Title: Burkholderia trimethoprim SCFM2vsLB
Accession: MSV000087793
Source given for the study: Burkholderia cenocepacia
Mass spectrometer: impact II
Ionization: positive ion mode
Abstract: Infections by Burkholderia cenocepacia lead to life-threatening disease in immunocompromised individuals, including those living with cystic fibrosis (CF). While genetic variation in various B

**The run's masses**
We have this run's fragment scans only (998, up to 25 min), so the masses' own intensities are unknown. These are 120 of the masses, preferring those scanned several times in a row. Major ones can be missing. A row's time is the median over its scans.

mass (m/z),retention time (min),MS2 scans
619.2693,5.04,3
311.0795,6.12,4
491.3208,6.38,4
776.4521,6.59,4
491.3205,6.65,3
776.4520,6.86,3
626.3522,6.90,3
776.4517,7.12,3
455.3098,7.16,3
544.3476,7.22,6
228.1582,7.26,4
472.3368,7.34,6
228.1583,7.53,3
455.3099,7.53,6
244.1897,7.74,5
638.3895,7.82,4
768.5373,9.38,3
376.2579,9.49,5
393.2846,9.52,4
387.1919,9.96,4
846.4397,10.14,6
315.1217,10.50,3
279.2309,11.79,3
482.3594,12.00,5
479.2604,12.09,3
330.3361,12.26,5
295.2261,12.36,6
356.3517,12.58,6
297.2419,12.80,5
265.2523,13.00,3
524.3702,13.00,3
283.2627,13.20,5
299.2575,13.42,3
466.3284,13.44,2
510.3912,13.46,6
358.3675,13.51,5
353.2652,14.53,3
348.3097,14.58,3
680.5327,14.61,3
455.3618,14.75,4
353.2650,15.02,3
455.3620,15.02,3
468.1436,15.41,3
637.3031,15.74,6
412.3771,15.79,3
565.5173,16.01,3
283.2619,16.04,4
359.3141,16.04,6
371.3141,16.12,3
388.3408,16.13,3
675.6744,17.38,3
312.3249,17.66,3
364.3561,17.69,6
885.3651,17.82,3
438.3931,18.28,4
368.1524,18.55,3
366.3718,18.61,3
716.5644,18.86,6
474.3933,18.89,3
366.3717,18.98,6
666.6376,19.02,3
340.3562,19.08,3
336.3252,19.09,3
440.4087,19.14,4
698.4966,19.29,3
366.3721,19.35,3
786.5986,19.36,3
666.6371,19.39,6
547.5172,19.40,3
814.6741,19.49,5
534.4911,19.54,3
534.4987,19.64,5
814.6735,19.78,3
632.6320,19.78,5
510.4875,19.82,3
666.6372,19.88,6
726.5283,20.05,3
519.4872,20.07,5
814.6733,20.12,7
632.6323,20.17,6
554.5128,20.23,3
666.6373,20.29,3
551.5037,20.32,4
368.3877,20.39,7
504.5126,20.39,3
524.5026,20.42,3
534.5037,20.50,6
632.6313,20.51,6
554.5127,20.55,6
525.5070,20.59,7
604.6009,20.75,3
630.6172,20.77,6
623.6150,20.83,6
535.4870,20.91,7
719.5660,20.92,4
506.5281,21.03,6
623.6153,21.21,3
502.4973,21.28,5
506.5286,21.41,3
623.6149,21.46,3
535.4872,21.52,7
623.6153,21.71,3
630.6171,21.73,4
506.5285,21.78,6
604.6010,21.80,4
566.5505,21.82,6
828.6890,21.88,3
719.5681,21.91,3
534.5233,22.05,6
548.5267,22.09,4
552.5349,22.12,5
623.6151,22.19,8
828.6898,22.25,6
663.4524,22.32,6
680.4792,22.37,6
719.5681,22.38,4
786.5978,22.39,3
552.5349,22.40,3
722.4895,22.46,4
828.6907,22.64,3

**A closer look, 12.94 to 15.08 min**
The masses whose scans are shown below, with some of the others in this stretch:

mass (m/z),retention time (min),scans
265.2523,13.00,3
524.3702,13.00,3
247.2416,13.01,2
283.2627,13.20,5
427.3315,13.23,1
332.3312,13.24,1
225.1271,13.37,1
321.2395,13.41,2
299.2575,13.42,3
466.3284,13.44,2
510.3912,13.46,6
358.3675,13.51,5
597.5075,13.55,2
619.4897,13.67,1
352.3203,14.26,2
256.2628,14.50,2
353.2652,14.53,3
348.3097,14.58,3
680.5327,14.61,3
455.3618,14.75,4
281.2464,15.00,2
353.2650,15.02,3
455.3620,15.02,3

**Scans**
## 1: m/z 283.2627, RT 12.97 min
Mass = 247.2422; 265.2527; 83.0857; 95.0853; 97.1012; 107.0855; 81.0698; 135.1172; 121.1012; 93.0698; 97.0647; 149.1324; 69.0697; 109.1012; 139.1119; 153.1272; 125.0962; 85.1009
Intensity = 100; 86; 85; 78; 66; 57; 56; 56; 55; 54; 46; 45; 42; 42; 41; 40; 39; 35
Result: Ion formula C18H35O2+; adduct and structure open. (p = 1.00).
Peak formulas, by exact mass: 69.0697: C5H9+ | 81.0698: C6H9+ | 83.0857: C6H11+ | 85.1009: C6H13+ | 93.0698: C7H9+ | 95.0853: C7H11+ | 97.0647: C6H9O+ | 97.1012: C7H13+ | 107.0855: C8H11+ | 109.1012: C8H13+ | 121.1012: C9H13+ | 125.0962: C8H13O+ | 135.1172: C10H15+ | 139.1119: C9H15O+ | 149.1324: C11H17+ | 153.1272: C10H17O+ | 247.2422: C18H31+ loss of 2 H2O | 265.2527: C18H33O+ loss of H2O

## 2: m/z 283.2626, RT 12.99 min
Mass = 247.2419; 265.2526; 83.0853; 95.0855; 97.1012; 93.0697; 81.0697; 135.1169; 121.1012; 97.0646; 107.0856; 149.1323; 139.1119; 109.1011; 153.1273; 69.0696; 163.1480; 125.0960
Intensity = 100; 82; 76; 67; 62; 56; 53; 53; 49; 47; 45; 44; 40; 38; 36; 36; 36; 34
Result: Ion formula C18H35O2+; adduct and structure open. (p = 1.00).
Peak formulas, by exact mass: 69.0696: C5H9+ | 81.0697: C6H9+ | 83.0853: C6H11+ | 93.0697: C7H9+ | 95.0855: C7H11+ | 97.0646: C6H9O+ | 97.1012: C7H13+ | 107.0856: C8H11+ | 109.1011: C8H13+ | 121.1012: C9H13+ | 125.0960: C8H13O+ | 135.1169: C10H15+ | 139.1119: C9H15O+ | 149.1323: C11H17+ | 153.1273: C10H17O+ | 247.2419: C18H31+ loss of 2 H2O | 265.2526: C18H33O+ loss of H2O

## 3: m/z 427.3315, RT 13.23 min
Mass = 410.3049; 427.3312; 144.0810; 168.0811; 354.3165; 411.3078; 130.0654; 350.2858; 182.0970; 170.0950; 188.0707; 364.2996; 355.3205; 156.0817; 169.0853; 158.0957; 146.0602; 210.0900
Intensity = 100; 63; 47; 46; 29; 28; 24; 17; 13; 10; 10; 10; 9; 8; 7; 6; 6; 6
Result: Ion C27H43N2O2+, likely [M+H]+ of C27H42N2O2; structure open. (p = 0.92).
Peak formulas, by exact mass: 130.0654: C9H8N+ | 144.0810: C10H10N+ | 146.0602: C9H8NO+ | 158.0957: C11H12N+ | 168.0811: C12H10N+ | 182.0970: C13H12N+ | 188.0707: C11H10NO2+ | 210.0900: C14H12NO+ | 354.3165: C25H40N+ loss of C2H3NO2 | 364.2996: C26H38N+ loss of CH5NO2 | 410.3049: C27H40NO2+ loss of NH3 | 427.3312: C27H43N2O2+ precursor
Chance of each structure for C27H42N2O2 [M+H]+: 21% CCCCCCCCCCCCCCCC1NC(C(=O)O)Cc2c1[nH]c1ccccc21 (in silico) | 79% something else

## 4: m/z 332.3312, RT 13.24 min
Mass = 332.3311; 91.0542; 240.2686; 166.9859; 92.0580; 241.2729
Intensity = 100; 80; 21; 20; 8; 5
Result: Benzyl-dimethyl-tetradecylammonium, CCCCCCCCCCCCCC[N+](C)(C)Cc1ccccc1 or a close isomer (C23H42N, [M]+). (p = 0.95). Class: Benzene and substituted derivatives.
Peak formulas, by exact mass: 91.0542: C7H7+ | 240.2686: C16H34N+ loss of C7H8 | 332.3311: C23H42N+ precursor

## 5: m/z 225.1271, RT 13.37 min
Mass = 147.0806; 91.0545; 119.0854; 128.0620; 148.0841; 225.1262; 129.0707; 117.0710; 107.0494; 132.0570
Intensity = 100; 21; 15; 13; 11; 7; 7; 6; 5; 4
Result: Ion formula C16H17O+; adduct and structure open. (p = 1.00).
Peak formulas, by exact mass: 91.0545: C7H7+ | 107.0494: C7H7O+ | 119.0854: C9H11+ | 128.0620: C10H8+• | 147.0806: C10H11O+ loss of C6H6 | 225.1262: C16H17O+ precursor

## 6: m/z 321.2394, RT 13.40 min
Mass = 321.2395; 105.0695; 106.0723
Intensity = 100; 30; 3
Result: Ion C18H34NaO3+, likely [M+Na]+ of C18H34O3; structure open. Another ion of the same compound would help confirm this. (p = 0.82).
Peak formulas, by exact mass: 105.0695: C8H9+ | 321.2395: C18H34NaO3+ precursor

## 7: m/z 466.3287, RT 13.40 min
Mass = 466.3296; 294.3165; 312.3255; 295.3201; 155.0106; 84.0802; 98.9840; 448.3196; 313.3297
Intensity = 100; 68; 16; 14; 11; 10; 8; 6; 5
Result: Ion C23H49NO6P+, likely [M+H]+ of C23H48NO6P; structure open. (p = 0.98).
Peak formulas, by exact mass: 84.0802: C5H10N+ | 98.9840: H4O4P+ | 155.0106: C3H8O5P+ | 294.3165: C20H40N+ | 312.3255: C20H42NO+ | 448.3196: C23H47NO5P+ loss of H2O | 466.3296: C23H49NO6P+ precursor
Chance of each structure for C23H48NO6P [M+H]+: 9% CCCCCCCCC=CCCCCCCCCNCCOP(=O)(O)OCC(O)CO (in silico) | 91% something else

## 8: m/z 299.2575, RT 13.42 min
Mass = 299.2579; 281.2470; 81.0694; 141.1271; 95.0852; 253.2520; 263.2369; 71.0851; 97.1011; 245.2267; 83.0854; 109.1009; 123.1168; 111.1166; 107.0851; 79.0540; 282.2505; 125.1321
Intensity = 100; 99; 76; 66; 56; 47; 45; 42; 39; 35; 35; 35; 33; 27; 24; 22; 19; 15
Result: Comes out with scan 6, and together they fit one molecule, C18H34O3, as [M+Na]+ there and [M+H]+ here. That would make the ion C18H35O3+.
Peak formulas, by exact mass: 71.0851: C5H11+ | 79.0540: C6H7+ | 81.0694: C6H9+ | 83.0854: C6H11+ | 95.0852: C7H11+ | 97.1011: C7H13+ | 107.0851: C8H11+ | 109.1009: C8H13+ | 111.1166: C8H15+ | 123.1168: C9H15+ | 125.1321: C9H17+ | 141.1271: C9H17O+ | 245.2267: C18H29+ loss of 3 H2O | 253.2520: C17H33O+ loss of CH2O2 | 263.2369: C18H31O+ loss of 2 H2O | 281.2470: C18H33O2+ loss of H2O | 299.2579: C18H35O3+ precursor

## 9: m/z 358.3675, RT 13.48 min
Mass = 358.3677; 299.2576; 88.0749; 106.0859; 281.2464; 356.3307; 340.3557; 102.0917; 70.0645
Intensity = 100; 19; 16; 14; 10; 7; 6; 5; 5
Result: Ion formula probably C22H48NO2+. (p = 0.72).
Peak formulas, by exact mass: 70.0645: C4H8N+ | 88.0749: C4H10NO+ | 102.0917: C5H12NO+ | 106.0859: C4H12NO2+ | 340.3557: C22H46NO+ loss of H2O | 358.3677: C22H48NO2+ precursor
Chance of each structure: 9% Stearyldiethanolamine, CCCCCCCCCCCCCCCCCCN(CCO)CCO as [M+H]+ | 4% behenic-acid, CCCCCCCCCCCCCCCCCCCCCC(=O)O as [M+NH4]+ | 87% something else

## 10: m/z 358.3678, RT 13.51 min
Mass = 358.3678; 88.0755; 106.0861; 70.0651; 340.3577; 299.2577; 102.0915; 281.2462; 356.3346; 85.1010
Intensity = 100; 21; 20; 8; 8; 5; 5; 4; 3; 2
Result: Ion formula C22H48NO2+; adduct and structure open. (p = 1.00).
Peak formulas, by exact mass: 85.1010: C6H13+ | 340.3577: C22H46NO+ loss of H2O | 358.3678: C22H48NO2+ precursor

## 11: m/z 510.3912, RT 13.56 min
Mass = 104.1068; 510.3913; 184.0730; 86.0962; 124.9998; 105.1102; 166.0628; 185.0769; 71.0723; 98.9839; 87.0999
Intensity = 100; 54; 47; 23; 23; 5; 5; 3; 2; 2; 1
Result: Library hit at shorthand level: LPC O-18:0 | C26H56NO6P | [M+H]+. Class: ether lysophosphatidylcholine.
Peak formulas, by exact mass: 86.0962: C5H12N+ | 98.9839: H4O4P+ | 104.1068: C5H14NO+ | 124.9998: C2H6O4P+ | 166.0628: C5H13NO3P+ | 184.0730: C5H15NO4P+ | 510.3913: C26H57NO6P+ precursor

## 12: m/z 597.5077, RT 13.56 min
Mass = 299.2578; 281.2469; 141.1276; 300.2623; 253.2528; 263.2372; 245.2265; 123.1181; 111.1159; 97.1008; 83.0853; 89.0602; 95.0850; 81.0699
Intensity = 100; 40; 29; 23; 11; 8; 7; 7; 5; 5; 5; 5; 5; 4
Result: Ion formula C36H69O6+; adduct and structure open. (p = 1.00). Class: Fatty Acyls.
Peak formulas, by exact mass: 81.0699: C6H9+ | 83.0853: C6H11+ | 95.0850: C7H11+ | 97.1008: C7H13+ | 111.1159: C8H15+ | 141.1276: C9H17O+ | 245.2265: C18H29+ | 253.2528: C17H33O+ | 263.2372: C18H31O+ | 281.2469: C18H33O2+ | 299.2578: C18H35O3+

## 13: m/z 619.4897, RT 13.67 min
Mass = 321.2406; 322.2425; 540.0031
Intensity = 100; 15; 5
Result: Ion formula probably C36H68NaO6+. (p = 0.82)

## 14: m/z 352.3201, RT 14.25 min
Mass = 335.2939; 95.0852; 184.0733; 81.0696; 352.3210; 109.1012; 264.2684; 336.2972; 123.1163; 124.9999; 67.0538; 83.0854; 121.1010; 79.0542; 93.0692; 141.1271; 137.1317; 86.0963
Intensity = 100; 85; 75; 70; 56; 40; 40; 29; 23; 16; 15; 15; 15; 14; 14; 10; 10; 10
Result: Losses from the precursor: NH3 to 335.2939. By mass alone: 141.1271 C9H17O+, 137.1317 C10H17+, 123.1163 C9H15+, 121.1010 C9H13+, 109.1012 C8H13+, 95.0852 C7H11+, 93.0692 C7H9+, 86.0963 C5H12N+, 83.0854 C6H11+, 81.0696 C6H9+, 79.0542 C6H7+, 67.0538 C5H7+. No formula scored well. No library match.

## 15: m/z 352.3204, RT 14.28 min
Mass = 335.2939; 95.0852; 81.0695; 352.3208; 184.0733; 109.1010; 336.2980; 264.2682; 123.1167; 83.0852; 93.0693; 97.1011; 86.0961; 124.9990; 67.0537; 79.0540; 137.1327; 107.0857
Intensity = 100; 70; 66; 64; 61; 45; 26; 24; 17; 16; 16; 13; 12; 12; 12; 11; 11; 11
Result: C22H42NO2+ fits the precursor's mass; [M+H]+ of C22H41NO2. Structure not assigned.
Peak formulas, by exact mass: 67.0537: C5H7+ | 79.0540: C6H7+ | 81.0695: C6H9+ | 83.0852: C6H11+ | 86.0961: C5H12N+ | 93.0693: C7H9+ | 95.0852: C7H11+ | 97.1011: C7H13+ | 107.0857: C8H11+ | 109.1010: C8H13+ | 123.1167: C9H15+ | 137.1327: C10H17+ | 264.2682: C18H34N+ loss of C4H8O2 | 335.2939: C22H39O2+ loss of NH3 | 352.3208: C22H42NO2+ precursor

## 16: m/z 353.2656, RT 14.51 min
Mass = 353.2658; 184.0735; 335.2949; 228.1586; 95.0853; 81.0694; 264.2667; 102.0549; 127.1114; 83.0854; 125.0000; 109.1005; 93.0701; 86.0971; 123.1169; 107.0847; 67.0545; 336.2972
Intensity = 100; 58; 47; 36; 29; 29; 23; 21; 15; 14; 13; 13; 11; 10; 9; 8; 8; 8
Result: By mass alone: 123.1169 C9H15+, 109.1005 C8H13+, 107.0847 C8H11+, 102.0549 C4H8NO2+, 95.0853 C7H11+, 93.0701 C7H9+, 83.0854 C6H11+, 81.0694 C6H9+, 67.0545 C5H7+. No formula scored well. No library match.

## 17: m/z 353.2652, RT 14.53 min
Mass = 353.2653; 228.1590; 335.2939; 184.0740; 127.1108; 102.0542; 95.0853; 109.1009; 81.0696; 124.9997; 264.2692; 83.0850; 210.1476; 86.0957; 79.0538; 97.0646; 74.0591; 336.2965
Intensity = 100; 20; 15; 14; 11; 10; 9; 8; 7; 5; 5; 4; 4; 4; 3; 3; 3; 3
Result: By mass alone: 109.1009 C8H13+, 102.0542 C4H8NO2+, 97.0646 C6H9O+, 95.0853 C7H11+, 86.0957 C5H12N+, 83.0850 C6H11+, 81.0696 C6H9+, 79.0538 C6H7+, 74.0591 C3H8NO+. No formula scored well. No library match.

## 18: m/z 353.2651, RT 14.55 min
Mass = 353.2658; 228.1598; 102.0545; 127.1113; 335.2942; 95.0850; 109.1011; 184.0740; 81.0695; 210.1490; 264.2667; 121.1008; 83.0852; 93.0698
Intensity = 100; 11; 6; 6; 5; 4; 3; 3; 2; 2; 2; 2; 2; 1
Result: Ion formula C19H38NaO4+; adduct and structure open. Another ion of the same compound would help confirm this.

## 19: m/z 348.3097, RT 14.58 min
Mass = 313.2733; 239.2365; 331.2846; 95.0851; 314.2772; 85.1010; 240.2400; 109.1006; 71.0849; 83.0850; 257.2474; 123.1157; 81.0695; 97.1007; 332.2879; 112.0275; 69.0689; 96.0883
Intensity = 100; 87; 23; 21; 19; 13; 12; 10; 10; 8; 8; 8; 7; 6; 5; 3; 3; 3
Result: MG 16:0, C19H38O4, [M+NH4]+ (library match).
Peak formulas, by exact mass: 71.0849: C5H11+ | 81.0695: C6H9+ | 83.0850: C6H11+ | 85.1010: C6H13+ | 95.0851: C7H11+ | 97.1007: C7H13+ | 109.1006: C8H13+ | 123.1157: C9H15+ | 239.2365: C16H31O+ | 257.2474: C16H33O2+ loss of C3H9NO2 | 313.2733: C19H37O3+ loss of H2O + NH3 | 331.2846: C19H39O4+ loss of NH3

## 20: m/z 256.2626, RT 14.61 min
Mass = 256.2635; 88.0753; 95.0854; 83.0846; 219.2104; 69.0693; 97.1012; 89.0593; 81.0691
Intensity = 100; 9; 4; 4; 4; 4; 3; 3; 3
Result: [M+H]+ of C16H33NO; probably Palmitamide, CCCCCCCCCCCCCCCC(N)=O or a near isomer. (p = 0.74).
Peak formulas, by exact mass: 69.0693: C5H9+ | 81.0691: C6H9+ | 83.0846: C6H11+ | 88.0753: C4H10NO+ | 95.0854: C7H11+ | 97.1012: C7H13+ | 256.2635: C16H34NO+ precursor

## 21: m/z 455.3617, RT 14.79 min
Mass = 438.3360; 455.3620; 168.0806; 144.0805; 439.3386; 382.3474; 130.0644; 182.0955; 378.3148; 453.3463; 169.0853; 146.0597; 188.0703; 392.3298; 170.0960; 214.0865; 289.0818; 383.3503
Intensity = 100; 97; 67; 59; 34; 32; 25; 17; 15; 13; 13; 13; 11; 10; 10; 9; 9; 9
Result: Ion C29H47N2O2+, likely [M+H]+ of C29H46N2O2; structure open. (p = 0.96).
Peak formulas, by exact mass: 130.0644: C9H8N+ | 144.0805: C10H10N+ | 146.0597: C9H8NO+ | 168.0806: C12H10N+ | 170.0960: C12H12N+ | 182.0955: C13H12N+ | 188.0703: C11H10NO2+ | 214.0865: C13H12NO2+ | 378.3148: C27H40N+ loss of C2H7NO2 | 382.3474: C27H44N+ loss of C2H3NO2 | 392.3298: C28H42N+ loss of CH5NO2 | 438.3360: C29H44NO2+ loss of NH3 | 455.3620: C29H47N2O2+ precursor
Chance of each structure for C29H46N2O2 [M+H]+: 20% CCCCCCCCCCCCCCCCCC1NC(C(=O)O)Cc2c1[nH]c1ccccc21 (in silico) | 80% something else

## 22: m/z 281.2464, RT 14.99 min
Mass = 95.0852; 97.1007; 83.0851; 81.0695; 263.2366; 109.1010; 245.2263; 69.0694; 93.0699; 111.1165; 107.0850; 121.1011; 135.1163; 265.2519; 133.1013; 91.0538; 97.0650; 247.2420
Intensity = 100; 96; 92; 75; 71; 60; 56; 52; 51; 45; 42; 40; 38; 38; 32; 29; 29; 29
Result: Ion formula C18H33O2+; adduct and structure open. (p = 1.00). Class: Fatty Acyls.
Peak formulas, by exact mass: 69.0694: C5H9+ | 81.0695: C6H9+ | 83.0851: C6H11+ | 91.0538: C7H7+ | 93.0699: C7H9+ | 95.0852: C7H11+ | 97.0650: C6H9O+ | 97.1007: C7H13+ | 107.0850: C8H11+ | 109.1010: C8H13+ | 111.1165: C8H15+ | 121.1011: C9H13+ | 133.1013: C10H13+ | 135.1163: C10H15+ | 245.2263: C18H29+ loss of 2 H2O | 263.2366: C18H31O+ loss of H2O

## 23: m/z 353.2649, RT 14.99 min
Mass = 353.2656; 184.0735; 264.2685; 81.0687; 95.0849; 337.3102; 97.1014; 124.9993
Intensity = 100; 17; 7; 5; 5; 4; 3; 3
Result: By mass alone: 97.1014 C7H13+, 95.0849 C7H11+. No formula scored well. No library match.

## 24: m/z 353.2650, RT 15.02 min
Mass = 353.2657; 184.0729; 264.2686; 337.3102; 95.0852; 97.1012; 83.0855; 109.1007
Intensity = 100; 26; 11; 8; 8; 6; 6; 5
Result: By mass alone: 109.1007 C8H13+, 97.1012 C7H13+, 95.0852 C7H11+, 83.0855 C6H11+. No formula scored well. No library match.

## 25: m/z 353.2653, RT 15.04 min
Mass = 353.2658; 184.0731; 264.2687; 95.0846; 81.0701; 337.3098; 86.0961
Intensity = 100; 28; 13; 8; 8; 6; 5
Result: By mass alone: 95.0846 C7H11+, 86.0961 C5H12N+, 81.0701 C6H9+. No formula scored well. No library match.

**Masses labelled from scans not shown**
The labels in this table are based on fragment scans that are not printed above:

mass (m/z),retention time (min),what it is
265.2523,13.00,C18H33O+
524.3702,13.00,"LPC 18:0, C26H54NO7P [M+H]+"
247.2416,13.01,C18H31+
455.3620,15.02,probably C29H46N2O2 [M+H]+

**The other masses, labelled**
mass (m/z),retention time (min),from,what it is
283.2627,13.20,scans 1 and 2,C18H35O2+
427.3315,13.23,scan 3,probably C27H42N2O2 [M+H]+
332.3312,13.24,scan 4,"Benzyl-dimethyl-tetradecylammonium or an isomer, C23H42N [M]+, usually a lab contaminant"
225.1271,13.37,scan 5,C16H17O+
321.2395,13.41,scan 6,probably C18H34O3 [M+Na]+
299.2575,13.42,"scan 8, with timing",probably [M+H]+ of the molecule that gives 321.2395 (C18H34O3)
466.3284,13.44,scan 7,probably C23H48NO6P [M+H]+
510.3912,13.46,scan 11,"putatively LPC O-18:0, C26H56NO6P [M+H]+"
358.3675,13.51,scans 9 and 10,tentatively C22H48NO2+
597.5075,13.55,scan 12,C36H69O6+
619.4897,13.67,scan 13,tentatively C36H68NaO6+
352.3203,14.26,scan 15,probably C22H41NO2 [M+H]+
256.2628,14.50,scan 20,"likely Palmitamide or an isomer, C16H33NO [M+H]+, usually a lab contaminant"
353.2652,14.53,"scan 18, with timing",probably [M+Na]+ of the molecule that gives 348.3097 (putatively MG 16:0)
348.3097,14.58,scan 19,"putatively MG 16:0, C19H38O4 [M+NH4]+"
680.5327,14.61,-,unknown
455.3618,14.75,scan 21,probably C29H46N2O2 [M+H]+
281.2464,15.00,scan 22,C18H33O2+
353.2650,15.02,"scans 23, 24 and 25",unknown

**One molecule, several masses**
- At 13.41 min, 2 masses probably come from one molecule, C18H34O3: 321.2395 [M+Na]+ and 299.2575 [M+H]+.
- At 14.58 min, 2 masses probably come from one molecule, putatively MG 16:0 (C19H38O4): 348.3097 [M+NH4]+ and 353.2652 [M+Na]+.